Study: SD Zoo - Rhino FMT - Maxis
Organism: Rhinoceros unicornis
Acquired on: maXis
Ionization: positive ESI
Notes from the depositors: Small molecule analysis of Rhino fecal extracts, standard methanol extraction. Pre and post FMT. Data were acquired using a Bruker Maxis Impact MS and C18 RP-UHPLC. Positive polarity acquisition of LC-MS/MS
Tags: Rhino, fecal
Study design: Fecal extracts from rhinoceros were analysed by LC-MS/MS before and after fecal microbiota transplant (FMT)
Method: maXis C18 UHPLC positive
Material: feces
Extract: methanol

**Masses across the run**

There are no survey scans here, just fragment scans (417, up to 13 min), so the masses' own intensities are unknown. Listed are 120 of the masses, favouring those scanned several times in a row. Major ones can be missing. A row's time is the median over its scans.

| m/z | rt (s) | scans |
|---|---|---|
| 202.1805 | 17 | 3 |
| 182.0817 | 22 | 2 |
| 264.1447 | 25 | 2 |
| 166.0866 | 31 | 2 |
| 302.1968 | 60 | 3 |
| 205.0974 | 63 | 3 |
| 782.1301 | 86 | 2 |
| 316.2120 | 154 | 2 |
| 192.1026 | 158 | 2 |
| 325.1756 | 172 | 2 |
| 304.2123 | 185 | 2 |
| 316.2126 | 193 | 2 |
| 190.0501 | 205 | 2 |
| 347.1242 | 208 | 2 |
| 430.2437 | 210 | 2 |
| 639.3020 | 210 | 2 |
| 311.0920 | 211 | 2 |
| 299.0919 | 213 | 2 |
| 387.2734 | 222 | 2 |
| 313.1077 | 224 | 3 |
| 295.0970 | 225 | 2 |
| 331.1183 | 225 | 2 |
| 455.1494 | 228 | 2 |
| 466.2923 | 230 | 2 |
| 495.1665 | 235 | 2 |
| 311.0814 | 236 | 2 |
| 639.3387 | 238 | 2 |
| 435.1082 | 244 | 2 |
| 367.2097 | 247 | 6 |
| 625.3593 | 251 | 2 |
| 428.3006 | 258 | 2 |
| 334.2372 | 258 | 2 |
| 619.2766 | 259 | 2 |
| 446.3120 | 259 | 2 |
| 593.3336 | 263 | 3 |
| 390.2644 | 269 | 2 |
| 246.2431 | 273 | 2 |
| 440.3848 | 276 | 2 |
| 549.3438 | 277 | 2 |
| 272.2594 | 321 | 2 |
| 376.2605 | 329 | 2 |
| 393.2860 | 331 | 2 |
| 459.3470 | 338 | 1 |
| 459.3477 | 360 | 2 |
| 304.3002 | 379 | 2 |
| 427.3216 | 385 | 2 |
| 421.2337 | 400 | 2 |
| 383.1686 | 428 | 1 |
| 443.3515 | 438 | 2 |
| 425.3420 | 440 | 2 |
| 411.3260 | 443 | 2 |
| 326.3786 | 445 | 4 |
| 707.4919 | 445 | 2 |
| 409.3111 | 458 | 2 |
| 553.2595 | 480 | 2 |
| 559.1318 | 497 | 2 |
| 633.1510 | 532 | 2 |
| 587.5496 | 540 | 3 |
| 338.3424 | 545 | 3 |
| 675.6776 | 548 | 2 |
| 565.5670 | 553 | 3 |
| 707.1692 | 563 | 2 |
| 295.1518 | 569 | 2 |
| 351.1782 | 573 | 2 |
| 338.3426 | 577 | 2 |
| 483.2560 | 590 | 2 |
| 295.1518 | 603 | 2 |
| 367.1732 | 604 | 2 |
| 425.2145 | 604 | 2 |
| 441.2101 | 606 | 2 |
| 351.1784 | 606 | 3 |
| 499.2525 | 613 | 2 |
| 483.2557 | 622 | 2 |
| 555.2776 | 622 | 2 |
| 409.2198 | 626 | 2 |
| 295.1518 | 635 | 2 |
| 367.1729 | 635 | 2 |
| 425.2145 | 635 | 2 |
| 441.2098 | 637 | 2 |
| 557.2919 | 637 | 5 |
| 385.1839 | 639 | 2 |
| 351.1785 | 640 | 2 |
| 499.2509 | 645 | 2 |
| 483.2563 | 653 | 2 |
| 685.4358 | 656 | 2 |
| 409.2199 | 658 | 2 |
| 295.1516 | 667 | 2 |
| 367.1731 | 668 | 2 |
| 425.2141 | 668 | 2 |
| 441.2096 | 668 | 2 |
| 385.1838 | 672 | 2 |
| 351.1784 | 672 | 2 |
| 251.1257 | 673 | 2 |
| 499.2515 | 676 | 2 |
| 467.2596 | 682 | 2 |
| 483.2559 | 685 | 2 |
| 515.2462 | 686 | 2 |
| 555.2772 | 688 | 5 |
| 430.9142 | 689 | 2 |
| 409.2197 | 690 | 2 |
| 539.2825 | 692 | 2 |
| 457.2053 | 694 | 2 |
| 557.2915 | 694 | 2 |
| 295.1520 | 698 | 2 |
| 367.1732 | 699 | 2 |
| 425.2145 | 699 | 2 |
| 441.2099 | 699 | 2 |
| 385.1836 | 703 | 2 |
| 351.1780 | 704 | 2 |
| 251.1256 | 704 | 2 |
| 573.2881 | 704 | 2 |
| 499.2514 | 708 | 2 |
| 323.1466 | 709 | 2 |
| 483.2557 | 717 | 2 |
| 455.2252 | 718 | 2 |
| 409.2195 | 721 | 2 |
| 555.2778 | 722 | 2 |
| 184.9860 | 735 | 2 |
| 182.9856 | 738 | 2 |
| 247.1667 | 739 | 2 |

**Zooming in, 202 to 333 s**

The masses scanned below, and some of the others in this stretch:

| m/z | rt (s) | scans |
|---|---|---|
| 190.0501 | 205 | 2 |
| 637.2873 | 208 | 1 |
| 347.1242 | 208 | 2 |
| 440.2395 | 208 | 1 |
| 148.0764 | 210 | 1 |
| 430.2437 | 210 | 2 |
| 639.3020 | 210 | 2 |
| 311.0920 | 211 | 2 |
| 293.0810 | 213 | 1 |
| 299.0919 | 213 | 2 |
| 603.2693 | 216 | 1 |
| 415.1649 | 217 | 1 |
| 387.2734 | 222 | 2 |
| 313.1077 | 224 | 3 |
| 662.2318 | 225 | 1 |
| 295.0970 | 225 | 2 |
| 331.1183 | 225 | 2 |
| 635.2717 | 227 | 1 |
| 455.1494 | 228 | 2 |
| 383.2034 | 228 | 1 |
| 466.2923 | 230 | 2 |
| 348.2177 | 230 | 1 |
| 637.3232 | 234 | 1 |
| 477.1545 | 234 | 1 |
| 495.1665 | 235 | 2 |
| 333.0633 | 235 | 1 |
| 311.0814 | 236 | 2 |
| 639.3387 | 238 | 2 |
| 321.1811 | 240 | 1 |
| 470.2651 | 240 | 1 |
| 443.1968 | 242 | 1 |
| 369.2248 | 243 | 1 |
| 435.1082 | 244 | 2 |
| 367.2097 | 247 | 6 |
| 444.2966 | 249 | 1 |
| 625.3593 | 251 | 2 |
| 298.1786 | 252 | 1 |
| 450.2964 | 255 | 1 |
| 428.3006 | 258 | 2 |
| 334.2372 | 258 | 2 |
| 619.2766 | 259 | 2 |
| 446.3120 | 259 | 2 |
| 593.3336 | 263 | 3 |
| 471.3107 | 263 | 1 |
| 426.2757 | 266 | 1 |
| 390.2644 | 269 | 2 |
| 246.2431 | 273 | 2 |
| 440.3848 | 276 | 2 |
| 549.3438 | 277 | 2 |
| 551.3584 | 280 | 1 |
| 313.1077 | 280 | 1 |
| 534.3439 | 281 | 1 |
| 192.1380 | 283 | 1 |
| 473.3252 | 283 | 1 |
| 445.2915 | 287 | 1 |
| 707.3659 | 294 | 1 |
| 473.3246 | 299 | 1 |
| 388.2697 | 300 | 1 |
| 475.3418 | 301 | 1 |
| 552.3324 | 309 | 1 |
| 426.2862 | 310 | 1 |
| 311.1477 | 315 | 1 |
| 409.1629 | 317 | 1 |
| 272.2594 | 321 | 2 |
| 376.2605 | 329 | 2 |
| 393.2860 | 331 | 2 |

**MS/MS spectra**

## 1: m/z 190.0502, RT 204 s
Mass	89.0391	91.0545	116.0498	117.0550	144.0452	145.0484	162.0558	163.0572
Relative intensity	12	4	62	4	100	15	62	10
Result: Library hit: Kynurenic acid; C10H7NO3; [M+H]+; O=C(O)c1cc(=O)c2ccccc2[nH]1. (Quinolines and derivatives).
Annotated peaks: 89.0391 C7H5+; 116.0498 C8H6N+ (loss of C2H2O3); 144.0452 C9H6NO+ (loss of CH2O2); 162.0558 C9H8NO2+ (loss of CO)

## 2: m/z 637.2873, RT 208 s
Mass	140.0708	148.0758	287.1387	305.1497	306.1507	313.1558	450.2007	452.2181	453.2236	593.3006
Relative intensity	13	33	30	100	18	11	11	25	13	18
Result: C33H41N4O9+; most likely C33H40N4O9 as [M+H]+. No structure assigned. This scan alone may not settle the call. Confidence 0.82.
Annotated peaks: 140.0708 C7H10NO2+; 148.0758 C9H10NO+; 287.1387 C16H19N2O3+; 305.1497 C16H21N2O4+; 313.1558 C18H21N2O3+; 450.2007 C22H30N2O8+•; 452.2181 C25H30N3O5+; 593.3006 C32H41N4O7+ (loss of CO2)

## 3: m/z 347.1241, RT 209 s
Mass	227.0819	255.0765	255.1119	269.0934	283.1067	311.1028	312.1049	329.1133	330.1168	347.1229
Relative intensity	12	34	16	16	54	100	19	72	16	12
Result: C17H19N2O6+; most likely C17H18N2O6 as [M+H]+. No structure assigned. Confidence 0.86.
Annotated peaks: 227.0819 C13H11N2O2+; 255.0765 C14H11N2O3+ (loss of C3H8O3); 269.0934 C15H13N2O3+ (loss of C2H6O3); 283.1067 C13H17NO6+•; 311.1028 C17H15N2O4+ (loss of 2 H2O); 329.1133 C17H17N2O5+ (loss of H2O); 347.1229 C17H19N2O6+ precursor
Structure candidates for C17H18N2O6 [M+H]+, most likely first: 0.20 O=Cc1cc(CCC(=O)O)c(Cc2[nH]c(C=O)cc2CCC(=O)O)[nH]1; 0.80 other

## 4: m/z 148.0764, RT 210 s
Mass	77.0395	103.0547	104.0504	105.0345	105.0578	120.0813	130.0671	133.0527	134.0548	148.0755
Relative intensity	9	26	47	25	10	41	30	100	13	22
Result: 3-methyl-2-oxindole, C9H9NO, [M+H]+, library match (level 2). SMILES CC1C(=O)Nc2ccccc21 Could also be Cc1c(O)[nH]c2ccccc12.
Annotated peaks: 77.0395 C6H5+ (loss of C3H5NO); 103.0547 C8H7+ (loss of CH3NO); 104.0504 C7H6N+ (loss of C2H4O); 105.0345 C7H5O+ (loss of C2H5N); 105.0578 C7H7N+•; 120.0813 C8H10N+ (loss of CO); 133.0527 C8H7NO+•; 148.0755 C9H10NO+ precursor

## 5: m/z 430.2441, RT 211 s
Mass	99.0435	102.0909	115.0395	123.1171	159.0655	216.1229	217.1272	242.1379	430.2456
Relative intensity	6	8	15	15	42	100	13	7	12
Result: [M+H]+ of C21H35NO8, probably COC(=O)CCC(=O)OCCN1C(C)(C)CC(OC(=O)CCC(=O)OC)CC1(C)C. Confidence 0.76. Class: Carboxylic acids and derivatives.
Annotated peaks: 99.0435 C5H7O2+; 102.0909 C5H12NO+; 115.0395 C5H7O3+ (*C(=O)CCC(=O)OC); 123.1171 C9H15+; 159.0655 C7H11O4+ (*CCOC(=O)CCC(=O)OC); 216.1229 C10H18NO4+; 430.2456 C21H36NO8+ precursor
Structure candidates for C21H35NO8 [M+H]+, most likely first: 0.76 COC(=O)CCC(=O)OCCN1C(C)(C)CC(OC(=O)CCC(=O)OC)CC1(C)C; 0.24 other

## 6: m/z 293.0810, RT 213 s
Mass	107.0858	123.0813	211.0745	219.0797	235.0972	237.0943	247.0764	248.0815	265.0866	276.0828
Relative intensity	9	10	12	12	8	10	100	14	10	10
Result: The ion is C18H13O4+. Confidence 0.91.
Annotated peaks: 247.0764 C17H11O2+ (loss of CH2O2); 265.0866 C17H13O3+ (loss of CO)

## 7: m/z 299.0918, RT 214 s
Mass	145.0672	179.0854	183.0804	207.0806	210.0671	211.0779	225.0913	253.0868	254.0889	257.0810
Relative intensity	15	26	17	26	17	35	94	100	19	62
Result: The ion is C17H15O5+. Confidence 1.00.
Annotated peaks: 179.0854 C14H11+; 183.0804 C13H11O+; 207.0806 C15H11O+ (loss of C2H4O4); 225.0913 C15H13O2+ (loss of C2H2O3); 253.0868 C16H13O3+ (loss of CH2O2); 257.0810 C15H13O4+ (loss of C2H2O)

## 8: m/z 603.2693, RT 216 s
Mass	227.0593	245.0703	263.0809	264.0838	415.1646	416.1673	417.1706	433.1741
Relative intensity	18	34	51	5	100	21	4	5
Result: Ranked ion formulas (unconfirmed): C32H40N2NaO8+ 0.15. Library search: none.

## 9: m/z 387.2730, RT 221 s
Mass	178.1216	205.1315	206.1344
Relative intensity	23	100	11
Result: The ion is C20H36N4NaO2+. Confidence 0.98.
Annotated peaks: 178.1216 C9H17NNaO+; 205.1315 C10H18N2NaO+

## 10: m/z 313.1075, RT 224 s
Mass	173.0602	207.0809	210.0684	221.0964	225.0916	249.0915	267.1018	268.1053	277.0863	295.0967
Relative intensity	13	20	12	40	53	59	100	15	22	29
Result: The ion is C18H17O5+. Confidence 1.00.
Annotated peaks: 173.0602 C11H9O2+; 207.0809 C15H11O+; 210.0684 C14H10O2+•; 221.0964 C16H13O+ (loss of C2H4O4); 225.0916 C15H13O2+ (loss of C3H4O3); 249.0915 C17H13O2+ (loss of CH2O2 + H2O); 267.1018 C17H15O3+ (loss of CH2O2); 277.0863 C18H13O3+ (loss of 2 H2O); 295.0967 C18H15O4+ (loss of H2O)

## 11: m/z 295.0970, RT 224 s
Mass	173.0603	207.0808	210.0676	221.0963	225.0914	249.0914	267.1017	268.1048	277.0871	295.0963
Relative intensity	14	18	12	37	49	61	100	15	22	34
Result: The ion is C18H15O4+. Confidence 1.00.
Annotated peaks: 173.0603 C11H9O2+; 207.0808 C15H11O+ (loss of C3H4O3); 210.0676 C14H10O2+•; 221.0963 C16H13O+ (loss of C2H2O3); 225.0914 C15H13O2+ (loss of C3H2O2); 249.0914 C17H13O2+ (loss of CH2O2); 267.1017 C17H15O3+ (loss of CO); 277.0871 C18H13O3+ (loss of H2O); 295.0963 C18H15O4+ precursor

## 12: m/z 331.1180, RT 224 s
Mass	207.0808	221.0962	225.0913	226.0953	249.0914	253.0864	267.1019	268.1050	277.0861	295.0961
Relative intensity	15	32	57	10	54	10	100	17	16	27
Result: C18H19O6+; most likely C18H18O6 as [M+H]+. No structure assigned. Confidence 1.00.
Annotated peaks: 207.0808 C15H11O+; 221.0962 C16H13O+; 225.0913 C15H13O2+; 249.0914 C17H13O2+; 253.0864 C16H13O3+ (loss of C2H6O3); 267.1019 C17H15O3+ (loss of CH2O2 + H2O); 277.0861 C18H13O3+ (loss of 3 H2O); 295.0961 C18H15O4+ (loss of 2 H2O)

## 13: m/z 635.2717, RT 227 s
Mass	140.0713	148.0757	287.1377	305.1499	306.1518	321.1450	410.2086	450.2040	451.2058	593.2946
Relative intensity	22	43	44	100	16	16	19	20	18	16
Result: C33H39N4O9+; most likely C33H38N4O9 as [M+H]+. No structure assigned. Confidence 0.89. Class: Tetrapyrroles and derivatives.
Annotated peaks: 140.0713 C7H10NO2+; 148.0757 C9H10NO+; 305.1499 C16H21N2O4+; 321.1450 C16H21N2O5+; 410.2086 C23H28N3O4+; 450.2040 C25H28N3O5+

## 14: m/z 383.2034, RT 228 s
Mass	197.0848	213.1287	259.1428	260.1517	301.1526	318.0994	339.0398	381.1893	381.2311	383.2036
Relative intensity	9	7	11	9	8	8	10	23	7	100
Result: No formula scored well. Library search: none.

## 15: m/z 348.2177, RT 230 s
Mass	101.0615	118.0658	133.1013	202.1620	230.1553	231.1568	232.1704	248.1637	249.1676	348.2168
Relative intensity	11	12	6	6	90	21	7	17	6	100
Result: The ion is C20H30NO4+. Confidence 0.99.
Annotated peaks: 118.0658 C8H8N+; 133.1013 C10H13+; 230.1553 C15H20NO+; 232.1704 C15H22NO+; 348.2168 C20H30NO4+ precursor

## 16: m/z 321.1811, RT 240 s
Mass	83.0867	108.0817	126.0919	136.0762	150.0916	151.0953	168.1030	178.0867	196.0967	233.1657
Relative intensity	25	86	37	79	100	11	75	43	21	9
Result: C17H25N2O4+; most likely C17H24N2O4 as [M+H]+. No structure assigned. Confidence 0.90.
Annotated peaks: 83.0867 C6H11+; 108.0817 C7H10N+; 126.0919 C7H12NO+; 136.0762 C8H10NO+; 150.0916 C9H12NO+; 168.1030 C9H14NO2+; 178.0867 C10H12NO2+; 196.0967 C10H14NO3+; 233.1657 C14H21N2O+ (loss of C3H4O3)

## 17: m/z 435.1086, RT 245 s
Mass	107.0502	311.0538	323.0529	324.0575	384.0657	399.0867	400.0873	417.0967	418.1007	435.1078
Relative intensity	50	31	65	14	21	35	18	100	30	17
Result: Low-mass fragments fit 107.0502 C7H7O+. Ranked ion formulas (unconfirmed): C23H14F3N4O2+ 0.25. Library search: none.

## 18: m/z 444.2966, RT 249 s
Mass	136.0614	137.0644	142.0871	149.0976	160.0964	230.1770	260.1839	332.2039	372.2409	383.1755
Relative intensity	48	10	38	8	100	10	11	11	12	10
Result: Low-mass fragments fit 149.0976 C10H13O+, 142.0871 C7H12NO2+. No formula scored well. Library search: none.

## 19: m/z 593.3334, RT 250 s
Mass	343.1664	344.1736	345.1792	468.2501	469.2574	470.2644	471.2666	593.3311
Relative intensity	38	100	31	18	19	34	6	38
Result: C33H45N4O6+; most likely C33H44N4O6 as [M+H]+. No structure assigned. Confidence 0.97. Class: Tetrapyrroles and derivatives.
Annotated peaks: 343.1664 C19H23N2O4+; 344.1736 C19H24N2O4+•; 468.2501 C26H34N3O5+; 469.2574 C26H35N3O5+•; 470.2644 C26H36N3O5+; 593.3311 C33H45N4O6+ precursor
Structure candidates for C33H44N4O6 [M+H]+, most likely first: 0.49 Urobilinogen, CCC1=C(C)C(Cc2[nH]c(Cc3[nH]c(CC4NC(=O)C(C)=C4CC)c(C)c3CCC(=O)O)c(CCC(=O)O)c2C)NC1=O; 0.03 CCC1=C(C)C(Cc2[nH]c(Cc3[nH]c(CC4NC(=O)C(CC)=C4C)c(C)c3CCC(=O)O)c(CCC(=O)O)c2C)NC1=O; 0.03 CCC=C(C)C(Cc1[nH]c(C=C2N=C(CC3NC(=O)C(C)=C3CC)C(C)=C2CCC(=O)O)c(CCC(=O)O)c1C)NC=O; 0.45 other

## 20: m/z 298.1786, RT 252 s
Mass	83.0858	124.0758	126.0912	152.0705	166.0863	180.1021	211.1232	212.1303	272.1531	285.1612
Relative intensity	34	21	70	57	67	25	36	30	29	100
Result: Low-mass fragments fit 83.0858 C6H11+. No formula scored well. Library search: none.

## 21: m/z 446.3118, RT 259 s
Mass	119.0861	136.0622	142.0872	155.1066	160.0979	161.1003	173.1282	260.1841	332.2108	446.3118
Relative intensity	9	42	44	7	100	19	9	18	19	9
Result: Low-mass fragments fit 160.0979 C7H14NO3+, 142.0872 C7H12NO2+, 119.0861 C9H11+. No formula scored well. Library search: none.

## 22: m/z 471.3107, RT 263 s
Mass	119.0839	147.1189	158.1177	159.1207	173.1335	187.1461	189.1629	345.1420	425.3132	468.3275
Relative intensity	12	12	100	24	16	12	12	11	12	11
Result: Best ion formula, uncertain: C29H43O5+. Much of the strong signal is not assigned to this ion.

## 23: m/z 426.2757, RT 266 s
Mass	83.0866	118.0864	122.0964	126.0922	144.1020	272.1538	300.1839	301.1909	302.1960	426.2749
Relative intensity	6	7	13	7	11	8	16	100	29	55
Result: Low-mass fragments fit 126.0922 C7H12NO+, 122.0964 C8H12N+, 118.0864 C5H12NO2+, 83.0866 C6H11+. Ranked ion formulas (unconfirmed): C25H36N3O3+ 0.26. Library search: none.

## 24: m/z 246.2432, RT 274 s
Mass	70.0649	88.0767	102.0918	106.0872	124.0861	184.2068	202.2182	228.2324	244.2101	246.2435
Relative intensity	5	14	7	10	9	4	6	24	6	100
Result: The ion is C14H32NO2+. Confidence 1.00.
Annotated peaks: 70.0649 C4H8N+; 88.0767 C4H10NO+; 102.0918 C5H12NO+; 106.0872 C4H12NO2+; 184.2068 C12H26N+ (loss of C2H6O2); 202.2182 C12H28NO+ (loss of C2H4O); 228.2324 C14H30NO+ (loss of H2O); 246.2435 C14H32NO2+ precursor
Structure candidates, most likely first: 0.45 2-[decyl(2-hydroxyethyl)amino]ethanol, CCCCCCCCCCN(CCO)CCO as [M+H]+; 0.07 Myristic acid, CCCCCCCCCCCCCC(=O)O as [M+NH4]+; 0.48 other

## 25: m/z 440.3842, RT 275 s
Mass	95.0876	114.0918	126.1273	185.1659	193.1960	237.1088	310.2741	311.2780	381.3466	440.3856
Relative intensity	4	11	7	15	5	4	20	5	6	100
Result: Best ion formula, uncertain: C25H50N3O3+. Confidence 0.54.
Annotated peaks: 114.0918 C6H12NO+; 185.1659 C10H21N2O+; 193.1960 C14H25+; 310.2741 C19H36NO2+; 440.3856 C25H50N3O3+ precursor

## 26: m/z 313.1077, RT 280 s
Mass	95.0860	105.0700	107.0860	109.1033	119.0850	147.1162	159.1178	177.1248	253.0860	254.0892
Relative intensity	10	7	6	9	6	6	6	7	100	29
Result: C18H17O5+; most likely C18H16O5 as [M+H]+. No structure assigned. Confidence 0.77.
Annotated peaks: 95.0860 C7H11+; 105.0700 C8H9+; 107.0860 C8H11+; 253.0860 C16H13O3+ (loss of C2H4O2)

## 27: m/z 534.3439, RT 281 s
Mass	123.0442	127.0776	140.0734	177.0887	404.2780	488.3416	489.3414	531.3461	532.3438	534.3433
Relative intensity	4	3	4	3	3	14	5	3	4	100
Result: Losses from the precursor: CH2O2 to 488.3416. No formula scored well. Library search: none.

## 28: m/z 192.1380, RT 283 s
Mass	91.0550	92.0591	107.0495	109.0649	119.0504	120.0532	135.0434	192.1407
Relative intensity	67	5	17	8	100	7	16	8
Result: The ion is C12H18NO+. Confidence 1.00. Class: Benzene and substituted derivatives.
Annotated peaks: 91.0550 C7H7+; 107.0495 C7H7O+ (loss of C5H11N); 109.0649 C7H9O+ (loss of C5H9N); 119.0504 C8H7O+ (loss of C4H11N); 192.1407 C12H18NO+ precursor

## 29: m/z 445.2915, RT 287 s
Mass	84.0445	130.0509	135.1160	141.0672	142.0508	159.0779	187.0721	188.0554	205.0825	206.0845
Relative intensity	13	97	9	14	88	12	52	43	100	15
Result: C22H41N2O7+; most likely C22H40N2O7 as [M+H]+. No structure assigned. Confidence 0.97.
Annotated peaks: 84.0445 C4H6NO+; 130.0509 C5H8NO3+; 141.0672 C6H9N2O2+; 142.0508 C6H8NO3+; 159.0779 C6H11N2O3+; 187.0721 C7H11N2O4+; 188.0554 C7H10NO5+; 205.0825 C7H13N2O5+

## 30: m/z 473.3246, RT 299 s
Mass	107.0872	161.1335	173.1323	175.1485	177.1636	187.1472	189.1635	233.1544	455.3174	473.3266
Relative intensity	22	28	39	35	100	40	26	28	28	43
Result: The ion is C29H45O5+. Confidence 0.95.
Annotated peaks: 161.1335 C12H17+; 173.1323 C13H17+; 175.1485 C13H19+; 177.1636 C13H21+; 233.1544 C15H21O2+; 455.3174 C29H43O4+ (loss of H2O); 473.3266 C29H45O5+ precursor

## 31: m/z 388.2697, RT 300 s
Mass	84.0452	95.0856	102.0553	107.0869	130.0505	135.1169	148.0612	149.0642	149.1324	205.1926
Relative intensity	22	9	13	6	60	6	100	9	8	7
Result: C20H38NO6+; most likely C20H37NO6 as [M+H]+. No structure assigned. Confidence 0.96. Class: Carboxylic acids and derivatives.
Annotated peaks: 84.0452 C4H6NO+; 95.0856 C7H11+; 102.0553 C4H8NO2+; 107.0869 C8H11+; 130.0505 C5H8NO3+; 135.1169 C10H15+; 148.0612 C5H10NO4+; 149.1324 C11H17+

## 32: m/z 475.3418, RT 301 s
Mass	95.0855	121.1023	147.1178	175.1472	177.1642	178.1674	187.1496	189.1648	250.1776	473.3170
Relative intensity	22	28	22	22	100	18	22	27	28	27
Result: C29H47O5+; most likely C29H46O5 as [M+H]+. No structure assigned. Confidence 0.89.
Annotated peaks: 95.0855 C7H11+; 121.1023 C9H13+; 147.1178 C11H15+; 177.1642 C13H21+; 187.1496 C14H19+; 189.1648 C14H21+

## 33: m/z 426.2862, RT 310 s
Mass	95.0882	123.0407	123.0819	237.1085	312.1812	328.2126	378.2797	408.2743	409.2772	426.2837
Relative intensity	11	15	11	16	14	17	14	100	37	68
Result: Low-mass fragments fit 123.0819 C8H11O+. No formula scored well. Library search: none.

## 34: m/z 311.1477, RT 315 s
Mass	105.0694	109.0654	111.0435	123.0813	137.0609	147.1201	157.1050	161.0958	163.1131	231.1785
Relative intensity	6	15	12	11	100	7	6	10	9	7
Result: Low-mass fragments fit 123.0813 C8H11O+, 109.0654 C7H9O+. No formula scored well. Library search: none.

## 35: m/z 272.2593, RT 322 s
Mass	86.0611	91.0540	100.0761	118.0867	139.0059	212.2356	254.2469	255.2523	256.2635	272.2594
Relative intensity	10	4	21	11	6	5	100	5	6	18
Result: The ion is C16H34NO2+. This scan alone may not settle the call.

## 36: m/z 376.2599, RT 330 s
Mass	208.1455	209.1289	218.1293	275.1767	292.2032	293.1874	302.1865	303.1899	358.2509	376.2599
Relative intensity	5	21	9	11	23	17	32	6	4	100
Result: The ion is C21H34N3O3+. Confidence 0.94. Class: Benzene and substituted derivatives.
Annotated peaks: 208.1455 C11H18N3O+; 209.1289 C11H17N2O2+; 218.1293 C12H16N3O+; 275.1767 C16H23N2O2+; 292.2032 C16H26N3O2+ (loss of C5H8O); 293.1874 C16H25N2O3+ (loss of C5H9N); 302.1865 C17H24N3O2+ (loss of C4H10O); 358.2509 C21H32N3O2+ (loss of H2O); 376.2599 C21H34N3O3+ precursor

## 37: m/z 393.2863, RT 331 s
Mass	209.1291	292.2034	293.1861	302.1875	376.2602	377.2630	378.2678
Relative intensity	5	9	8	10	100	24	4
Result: [M+NH4]+ of C21H33N3O3; best candidate, uncertain: CC(C)(C)C(=O)Nc1cc(NC(=O)C(C)(C)C)cc(NC(=O)C(C)(C)C)c1. Confidence 0.67. Class: Benzene and substituted derivatives.
Annotated peaks: 209.1291 C11H17N2O2+; 292.2034 C16H26N3O2+; 293.1861 C16H25N2O3+; 302.1875 C19H26O3+•; 376.2602 C21H34N3O3+ (loss of NH3)
Structure candidates for C21H33N3O3 [M+NH4]+, most likely first: 0.67 CC(C)(C)C(=O)Nc1cc(NC(=O)C(C)(C)C)cc(NC(=O)C(C)(C)C)c1; 0.05 N-[3,5-bis(2-methylbutanoylamino)phenyl]-2-methylbutanamide, CCC(C)C(=O)Nc1cc(NC(=O)C(C)CC)cc(NC(=O)C(C)CC)c1; 0.28 other

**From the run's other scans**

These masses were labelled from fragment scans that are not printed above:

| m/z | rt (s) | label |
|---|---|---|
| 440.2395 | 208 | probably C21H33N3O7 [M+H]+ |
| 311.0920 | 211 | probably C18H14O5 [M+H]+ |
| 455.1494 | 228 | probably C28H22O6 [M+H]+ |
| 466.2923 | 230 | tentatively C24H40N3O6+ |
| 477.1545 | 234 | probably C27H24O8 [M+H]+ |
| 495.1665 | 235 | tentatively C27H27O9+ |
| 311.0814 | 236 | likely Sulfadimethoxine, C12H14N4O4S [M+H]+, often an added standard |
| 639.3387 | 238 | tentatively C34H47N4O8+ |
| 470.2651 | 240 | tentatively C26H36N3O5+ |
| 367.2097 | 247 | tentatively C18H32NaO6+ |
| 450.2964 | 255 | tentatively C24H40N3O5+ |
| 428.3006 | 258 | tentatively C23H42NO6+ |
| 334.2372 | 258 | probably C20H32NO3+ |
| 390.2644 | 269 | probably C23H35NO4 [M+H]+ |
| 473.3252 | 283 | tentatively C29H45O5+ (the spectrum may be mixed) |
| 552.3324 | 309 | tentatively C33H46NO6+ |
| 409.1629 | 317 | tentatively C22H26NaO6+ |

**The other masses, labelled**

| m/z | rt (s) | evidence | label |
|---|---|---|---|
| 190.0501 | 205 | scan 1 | putatively Kynurenic acid, C10H7NO3 [M+H]+ |
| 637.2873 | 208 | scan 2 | probably C33H40N4O9 [M+H]+ |
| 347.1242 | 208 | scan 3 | probably C17H18N2O6 [M+H]+ |
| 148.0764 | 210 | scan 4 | putatively 3-methyl-2-oxindole or an isomer, C9H9NO [M+H]+ |
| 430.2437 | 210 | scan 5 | likely COC(=O)CCC(=O)OCCN1C(C)(C)CC(OC(=O)CCC(=O)OC)CC1(C)C, C21H35NO8 [M+H]+, usually a lab contaminant |
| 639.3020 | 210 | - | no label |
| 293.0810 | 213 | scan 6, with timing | probably [M+H-H2O]+ of the molecule that gives 311.0920 (C18H14O5) |
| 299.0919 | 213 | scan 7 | C17H15O5+ |
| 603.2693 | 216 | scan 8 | no label |
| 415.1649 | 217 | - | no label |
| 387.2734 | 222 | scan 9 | C20H36N4NaO2+ |
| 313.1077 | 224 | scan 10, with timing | probably [M+H-H2O]+ of the molecule that gives 331.1183 (C18H18O6) |
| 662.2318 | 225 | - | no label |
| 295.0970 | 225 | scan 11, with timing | probably [M+H-2H2O]+ of the molecule that gives 331.1183 (C18H18O6) |
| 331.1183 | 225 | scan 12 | probably C18H18O6 [M+H]+ |
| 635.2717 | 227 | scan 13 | probably C33H38N4O9 [M+H]+ |
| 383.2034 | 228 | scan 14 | no label |
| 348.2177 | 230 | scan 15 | C20H30NO4+ |
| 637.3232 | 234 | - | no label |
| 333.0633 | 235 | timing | probably [M+Na]+ of the molecule that gives 311.0814 (likely Sulfadimethoxine), often an added standard |
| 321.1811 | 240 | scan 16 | probably C17H24N2O4 [M+H]+ |
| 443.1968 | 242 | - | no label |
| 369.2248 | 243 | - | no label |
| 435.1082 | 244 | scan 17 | no label |
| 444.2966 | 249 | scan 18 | no label |
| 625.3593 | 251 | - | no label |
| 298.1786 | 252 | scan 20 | no label |
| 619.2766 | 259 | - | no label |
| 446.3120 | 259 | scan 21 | no label |
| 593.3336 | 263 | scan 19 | probably C33H44N4O6 [M+H]+ |
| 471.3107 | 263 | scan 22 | tentatively C29H43O5+ (the spectrum may be mixed) |
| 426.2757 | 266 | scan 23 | no label |
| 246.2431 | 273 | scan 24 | C14H32NO2+ |
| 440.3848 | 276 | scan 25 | tentatively C25H50N3O3+ |
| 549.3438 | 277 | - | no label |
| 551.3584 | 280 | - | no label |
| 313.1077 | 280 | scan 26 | probably C18H16O5 [M+H]+ |
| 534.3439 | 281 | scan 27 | no label |
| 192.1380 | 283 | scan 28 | C12H18NO+ |
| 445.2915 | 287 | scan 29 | probably C22H40N2O7 [M+H]+ |
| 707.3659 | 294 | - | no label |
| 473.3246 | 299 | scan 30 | C29H45O5+ |
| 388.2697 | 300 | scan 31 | probably C20H37NO6 [M+H]+ |
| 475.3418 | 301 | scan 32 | probably C29H46O5 [M+H]+ |
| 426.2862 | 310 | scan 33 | no label |
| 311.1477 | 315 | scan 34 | no label |
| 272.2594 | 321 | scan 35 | probably C16H34NO2+ |
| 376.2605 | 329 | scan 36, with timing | probably [M+H]+ of the molecule that gives 393.2860 (C21H33N3O3), usually a lab contaminant |
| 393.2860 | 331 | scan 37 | tentatively CC(C)(C)C(=O)Nc1cc(NC(=O)C(C)(C)C)cc(NC(=O)C(C)(C)C)c1, C21H33N3O3 [M+NH4]+, usually a lab contaminant |

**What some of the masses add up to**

- At 211 s, 2 masses probably come from one molecule, C18H14O5: 311.0920 [M+H]+ and 293.0810 [M+H-H2O]+.
- At 225 s, 3 masses probably come from one molecule, C18H18O6: 331.1183 [M+H]+, 313.1077 [M+H-H2O]+ and 295.0970 [M+H-2H2O]+.
- At 236 s, 2 masses probably come from one molecule, likely Sulfadimethoxine (C12H14N4O4S), often an added standard: 311.0814 [M+H]+ and 333.0633 [M+Na]+.
- At 331 s, 2 masses probably come from one molecule, tentatively CC(C)(C)C(=O)Nc1cc(NC(=O)C(C)(C)C)cc(NC(=O)C(C)(C)C)c1 (C21H33N3O3), usually a lab contaminant: 393.2860 [M+NH4]+ and 376.2605 [M+H]+.